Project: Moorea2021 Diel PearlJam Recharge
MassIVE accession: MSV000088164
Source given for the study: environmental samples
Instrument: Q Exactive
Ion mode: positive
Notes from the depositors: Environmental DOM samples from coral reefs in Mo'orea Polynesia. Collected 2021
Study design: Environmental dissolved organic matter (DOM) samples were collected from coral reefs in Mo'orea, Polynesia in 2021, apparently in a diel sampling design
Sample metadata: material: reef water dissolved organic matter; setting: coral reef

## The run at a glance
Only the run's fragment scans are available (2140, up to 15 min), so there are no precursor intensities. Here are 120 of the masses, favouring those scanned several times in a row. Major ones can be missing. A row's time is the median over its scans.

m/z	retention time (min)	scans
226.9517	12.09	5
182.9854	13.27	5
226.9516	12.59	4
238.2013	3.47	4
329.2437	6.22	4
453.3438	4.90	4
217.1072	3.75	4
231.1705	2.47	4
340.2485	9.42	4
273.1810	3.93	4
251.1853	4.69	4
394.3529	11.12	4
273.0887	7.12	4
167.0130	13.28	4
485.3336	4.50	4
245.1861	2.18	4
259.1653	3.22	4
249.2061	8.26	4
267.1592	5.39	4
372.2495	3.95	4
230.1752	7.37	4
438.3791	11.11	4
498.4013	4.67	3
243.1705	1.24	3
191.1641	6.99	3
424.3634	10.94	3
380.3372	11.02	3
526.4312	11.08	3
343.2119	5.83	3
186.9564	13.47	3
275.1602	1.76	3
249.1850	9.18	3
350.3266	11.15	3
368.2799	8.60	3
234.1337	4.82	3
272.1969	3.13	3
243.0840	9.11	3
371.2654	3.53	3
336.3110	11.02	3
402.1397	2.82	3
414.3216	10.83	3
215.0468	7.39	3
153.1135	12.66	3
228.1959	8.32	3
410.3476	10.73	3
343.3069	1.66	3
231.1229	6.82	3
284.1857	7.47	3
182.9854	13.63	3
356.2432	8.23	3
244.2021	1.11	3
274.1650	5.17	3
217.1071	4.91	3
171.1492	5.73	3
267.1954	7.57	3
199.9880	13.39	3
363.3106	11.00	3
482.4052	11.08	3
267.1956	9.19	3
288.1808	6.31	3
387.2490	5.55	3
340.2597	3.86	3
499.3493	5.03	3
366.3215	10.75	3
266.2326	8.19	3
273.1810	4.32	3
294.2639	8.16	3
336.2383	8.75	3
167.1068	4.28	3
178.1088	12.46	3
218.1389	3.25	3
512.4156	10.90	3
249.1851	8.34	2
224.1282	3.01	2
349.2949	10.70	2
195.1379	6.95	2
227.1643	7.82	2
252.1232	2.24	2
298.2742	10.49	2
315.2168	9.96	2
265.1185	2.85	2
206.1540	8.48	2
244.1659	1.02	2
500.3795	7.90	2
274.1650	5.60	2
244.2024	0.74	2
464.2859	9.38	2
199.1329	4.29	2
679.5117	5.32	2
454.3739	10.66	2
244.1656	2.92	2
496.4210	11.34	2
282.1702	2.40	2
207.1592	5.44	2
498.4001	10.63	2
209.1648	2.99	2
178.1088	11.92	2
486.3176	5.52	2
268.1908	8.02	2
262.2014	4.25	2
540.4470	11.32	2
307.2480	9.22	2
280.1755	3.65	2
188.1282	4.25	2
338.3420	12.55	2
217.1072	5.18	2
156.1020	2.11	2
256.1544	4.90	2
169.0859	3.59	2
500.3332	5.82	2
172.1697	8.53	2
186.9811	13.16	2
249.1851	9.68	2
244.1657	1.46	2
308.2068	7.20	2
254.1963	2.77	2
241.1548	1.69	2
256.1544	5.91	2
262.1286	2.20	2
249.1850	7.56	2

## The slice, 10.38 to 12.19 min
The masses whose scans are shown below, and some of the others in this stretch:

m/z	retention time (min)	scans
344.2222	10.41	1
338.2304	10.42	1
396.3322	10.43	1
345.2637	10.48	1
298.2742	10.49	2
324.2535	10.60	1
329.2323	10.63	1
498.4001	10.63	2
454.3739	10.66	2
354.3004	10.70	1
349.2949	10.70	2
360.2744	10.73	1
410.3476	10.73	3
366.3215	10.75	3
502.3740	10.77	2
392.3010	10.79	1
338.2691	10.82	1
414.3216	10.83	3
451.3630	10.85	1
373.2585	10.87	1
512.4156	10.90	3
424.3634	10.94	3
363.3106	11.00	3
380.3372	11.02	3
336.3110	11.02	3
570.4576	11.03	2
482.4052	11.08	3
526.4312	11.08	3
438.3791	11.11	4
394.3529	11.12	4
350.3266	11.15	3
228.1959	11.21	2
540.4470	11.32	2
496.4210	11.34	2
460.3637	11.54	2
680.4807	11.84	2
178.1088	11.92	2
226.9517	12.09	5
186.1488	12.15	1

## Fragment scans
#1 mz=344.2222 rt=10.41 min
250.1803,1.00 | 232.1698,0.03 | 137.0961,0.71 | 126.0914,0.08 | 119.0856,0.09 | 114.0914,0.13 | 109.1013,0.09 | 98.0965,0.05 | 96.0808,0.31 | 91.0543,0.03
Fragments: 250.1803 C15H24NO2+, 137.0961 C9H13O+, 119.0856 C9H11+, 114.0914 C6H12NO+, 109.1013 C8H13+, 96.0808 C6H10N+. The ion is C21H30NO3+. Confidence 0.97.

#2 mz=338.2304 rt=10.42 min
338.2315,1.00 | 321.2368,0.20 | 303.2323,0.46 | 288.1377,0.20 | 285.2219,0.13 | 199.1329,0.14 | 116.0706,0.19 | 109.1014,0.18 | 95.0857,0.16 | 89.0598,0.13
The ion is C17H33NNaO4+. Another ion of the same compound would help confirm this. Confidence 0.98.

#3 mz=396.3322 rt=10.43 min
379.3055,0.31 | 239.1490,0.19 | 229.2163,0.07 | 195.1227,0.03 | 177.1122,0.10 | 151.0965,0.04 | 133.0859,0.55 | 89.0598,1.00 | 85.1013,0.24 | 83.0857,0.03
Mass differences fit NH3 to 379.3055. Peaks explained: 379.3055 C20H43O6+, 133.0859 C6H13O3+, 89.0598 C4H9O2+. [M+NH4]+ of C20H42O6; a weak lead is 2-[2-[2-[2-(2-decoxyethoxy)ethoxy]ethoxy]ethoxy]ethanol, CCCCCCCCCCOCCOCCOCCOCCOCCO or something close to it. Confidence 0.51.

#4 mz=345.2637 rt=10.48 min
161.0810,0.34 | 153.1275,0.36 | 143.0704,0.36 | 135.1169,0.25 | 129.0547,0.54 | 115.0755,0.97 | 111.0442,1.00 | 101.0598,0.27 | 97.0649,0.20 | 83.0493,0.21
Fragment formulas: 161.0810 C7H13O4+, 153.1275 C10H17O+, 143.0704 C7H11O3+, 129.0547 C6H9O3+, 115.0755 C6H11O2+, 111.0442 C6H7O2+. Ion C19H37O5+, likely [M+H]+ of C19H36O5; structure open. Confidence 0.98.

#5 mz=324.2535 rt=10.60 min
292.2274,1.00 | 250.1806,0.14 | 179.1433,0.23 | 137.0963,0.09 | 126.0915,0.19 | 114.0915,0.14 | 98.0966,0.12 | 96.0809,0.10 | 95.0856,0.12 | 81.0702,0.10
The ion is C19H34NO3+. Confidence 1.00.

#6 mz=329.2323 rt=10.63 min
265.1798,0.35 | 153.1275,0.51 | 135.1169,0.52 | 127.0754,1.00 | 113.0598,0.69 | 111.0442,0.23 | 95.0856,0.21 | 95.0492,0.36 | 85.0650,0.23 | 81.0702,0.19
Assigned product ions: 265.1798 C16H25O3+, 153.1275 C10H17O+, 135.1169 C10H15+, 127.0754 C7H11O2+, 113.0598 C6H9O2+, 95.0492 C6H7O+. The ion is C18H33O5+. Confidence 0.97.

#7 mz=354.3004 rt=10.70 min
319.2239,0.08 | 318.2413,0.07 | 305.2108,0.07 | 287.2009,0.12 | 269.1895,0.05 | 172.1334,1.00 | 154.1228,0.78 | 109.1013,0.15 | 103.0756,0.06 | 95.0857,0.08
Fragment formulas: 172.1334 C9H18NO2+, 154.1228 C9H16NO+, 109.1013 C8H13+. Ion C21H40NO3+, likely [M+H]+ of C21H39NO3; structure open. Confidence 0.95.
Chance of each structure for C21H39NO3 [M+H]+:
- 2-[1-[(dodecanoylamino)methyl]cyclohexyl]acetic acid, CCCCCCCCCCCC(=O)NCC1(CC(=O)O)CCCCC1, p=0.50
- not listed, p=0.50

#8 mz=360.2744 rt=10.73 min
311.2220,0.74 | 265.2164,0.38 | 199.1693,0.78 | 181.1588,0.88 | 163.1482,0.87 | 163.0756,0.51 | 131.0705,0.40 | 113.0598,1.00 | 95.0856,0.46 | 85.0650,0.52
Assigned ions: 311.2220 C18H31O4+, 199.1693 C12H23O2+, 181.1588 C12H21O+, 163.1482 C12H19+, 113.0598 C6H9O2+, 85.0650 C5H9O+. Ion C19H38NO5+, likely [M+NH4]+ of C19H34O5; structure open. Confidence 0.86.

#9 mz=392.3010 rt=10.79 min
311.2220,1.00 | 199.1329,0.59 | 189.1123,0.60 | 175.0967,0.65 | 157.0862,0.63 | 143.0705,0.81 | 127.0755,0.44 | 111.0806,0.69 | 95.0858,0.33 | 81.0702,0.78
Assigned product ions: 311.2220 C18H31O4+, 143.0705 C7H11O3+, 81.0702 C6H9+. Ion C20H42NO6+, likely [M+NH4]+ of C20H38O6; structure open. Confidence 0.93. Likely class: Fatty Acyls.

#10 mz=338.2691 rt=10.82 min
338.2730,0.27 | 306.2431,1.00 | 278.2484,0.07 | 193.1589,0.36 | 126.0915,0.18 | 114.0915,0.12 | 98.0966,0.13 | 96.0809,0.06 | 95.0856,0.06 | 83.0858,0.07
Assigned product ions: 306.2431 C19H32NO2+, 193.1589 C13H21O+, 126.0915 C7H12NO+, 98.0966 C6H12N+. Ion C20H36NO3+, likely [M+H]+ of C20H35NO3; structure open. Confidence 0.79.

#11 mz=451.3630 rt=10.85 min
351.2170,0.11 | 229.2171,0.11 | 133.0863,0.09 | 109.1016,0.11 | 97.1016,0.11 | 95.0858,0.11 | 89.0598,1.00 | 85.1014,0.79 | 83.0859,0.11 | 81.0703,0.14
Assigned ions: 229.2171 C14H29O2+, 109.1016 C8H13+, 95.0858 C7H11+, 85.1014 C6H13+, 83.0859 C6H11+, 81.0703 C6H9+. Ion C24H51O7+, likely [M+H]+ of C24H50O7; structure open. Confidence 0.94.

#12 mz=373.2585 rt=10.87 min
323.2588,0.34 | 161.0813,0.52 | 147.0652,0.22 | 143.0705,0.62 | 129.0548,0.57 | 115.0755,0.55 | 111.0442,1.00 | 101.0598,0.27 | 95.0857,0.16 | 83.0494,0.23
Peaks explained: 161.0813 C7H13O4+, 143.0705 C7H11O3+, 129.0548 C6H9O3+, 115.0755 C6H11O2+, 111.0442 C6H7O2+, 101.0598 C5H9O2+. Ion C20H37O6+, likely [M+H]+ of C20H36O6; structure open. Confidence 0.98.

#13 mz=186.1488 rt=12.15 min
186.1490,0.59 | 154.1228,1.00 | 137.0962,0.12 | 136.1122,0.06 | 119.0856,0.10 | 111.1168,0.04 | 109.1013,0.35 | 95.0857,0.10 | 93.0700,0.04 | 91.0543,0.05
Peaks explained: 154.1228 C9H16NO+, 137.0962 C9H13O+, 109.1013 C8H13+. The ion is C10H20NO2+. Confidence 1.00.

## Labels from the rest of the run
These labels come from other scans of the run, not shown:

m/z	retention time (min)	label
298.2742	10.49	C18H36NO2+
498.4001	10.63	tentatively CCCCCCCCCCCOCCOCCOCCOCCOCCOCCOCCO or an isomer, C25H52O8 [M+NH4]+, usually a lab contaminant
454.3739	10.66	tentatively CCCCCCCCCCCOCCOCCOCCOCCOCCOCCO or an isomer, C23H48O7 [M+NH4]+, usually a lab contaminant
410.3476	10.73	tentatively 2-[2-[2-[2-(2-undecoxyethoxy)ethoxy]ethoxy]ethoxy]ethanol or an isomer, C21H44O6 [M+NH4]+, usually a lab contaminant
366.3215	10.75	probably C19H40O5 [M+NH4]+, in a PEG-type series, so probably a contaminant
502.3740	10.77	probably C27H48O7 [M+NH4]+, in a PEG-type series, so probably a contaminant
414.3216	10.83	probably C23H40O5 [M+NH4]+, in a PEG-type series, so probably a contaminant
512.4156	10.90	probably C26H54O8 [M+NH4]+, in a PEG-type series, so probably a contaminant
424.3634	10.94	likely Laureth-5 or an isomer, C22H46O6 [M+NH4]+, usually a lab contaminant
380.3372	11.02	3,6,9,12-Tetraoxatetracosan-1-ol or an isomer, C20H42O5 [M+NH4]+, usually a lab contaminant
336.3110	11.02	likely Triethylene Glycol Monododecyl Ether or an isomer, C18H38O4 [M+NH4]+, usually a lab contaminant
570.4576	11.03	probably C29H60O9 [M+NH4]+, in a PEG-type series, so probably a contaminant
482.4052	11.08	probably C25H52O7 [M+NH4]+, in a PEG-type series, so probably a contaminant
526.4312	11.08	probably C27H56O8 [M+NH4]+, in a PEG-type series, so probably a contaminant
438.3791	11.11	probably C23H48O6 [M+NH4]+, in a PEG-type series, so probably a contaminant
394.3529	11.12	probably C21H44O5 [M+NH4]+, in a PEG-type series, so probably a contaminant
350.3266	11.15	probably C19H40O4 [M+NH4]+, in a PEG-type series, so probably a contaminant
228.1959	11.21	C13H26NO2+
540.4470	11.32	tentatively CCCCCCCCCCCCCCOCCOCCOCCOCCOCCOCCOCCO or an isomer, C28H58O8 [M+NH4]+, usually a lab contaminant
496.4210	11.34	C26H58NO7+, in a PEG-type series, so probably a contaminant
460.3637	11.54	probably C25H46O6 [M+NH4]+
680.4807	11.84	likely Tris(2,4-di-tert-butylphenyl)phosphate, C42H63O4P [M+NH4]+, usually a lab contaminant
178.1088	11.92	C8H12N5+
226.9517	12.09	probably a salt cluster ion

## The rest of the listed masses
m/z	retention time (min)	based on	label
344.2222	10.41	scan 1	C21H30NO3+
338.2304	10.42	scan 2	probably C17H33NNaO4+
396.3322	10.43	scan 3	tentatively 2-[2-[2-[2-(2-decoxyethoxy)ethoxy]ethoxy]ethoxy]ethanol or an isomer, C20H42O6 [M+NH4]+, usually a lab contaminant
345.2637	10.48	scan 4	probably C19H36O5 [M+H]+
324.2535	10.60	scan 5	C19H34NO3+
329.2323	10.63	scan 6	C18H33O5+
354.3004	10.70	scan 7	probably C21H39NO3 [M+H]+
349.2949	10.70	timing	probably [M+H]+ of the molecule that gives 366.3215 (C19H40O5), in a PEG-type series, so probably a contaminant
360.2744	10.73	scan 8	probably C19H34O5 [M+NH4]+
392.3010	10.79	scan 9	probably C20H38O6 [M+NH4]+
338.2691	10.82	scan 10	probably C20H35NO3 [M+H]+
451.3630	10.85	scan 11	probably C24H50O7 [M+H]+
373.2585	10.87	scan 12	probably C20H36O6 [M+H]+
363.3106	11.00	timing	probably [M+H]+ of the molecule that gives 380.3372 (3,6,9,12-Tetraoxatetracosan-1-ol or an isomer), usually a lab contaminant
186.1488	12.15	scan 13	C10H20NO2+

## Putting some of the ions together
- At 10.75 min, 2 masses probably come from one molecule, C19H40O5, in a PEG-type series, so probably a contaminant: 366.3215 [M+NH4]+ and 349.2949 [M+H]+.
- At 11.02 min, 2 masses probably come from one molecule, 3,6,9,12-Tetraoxatetracosan-1-ol or an isomer (C20H42O5), usually a lab contaminant: 380.3372 [M+NH4]+ and 363.3106 [M+H]+.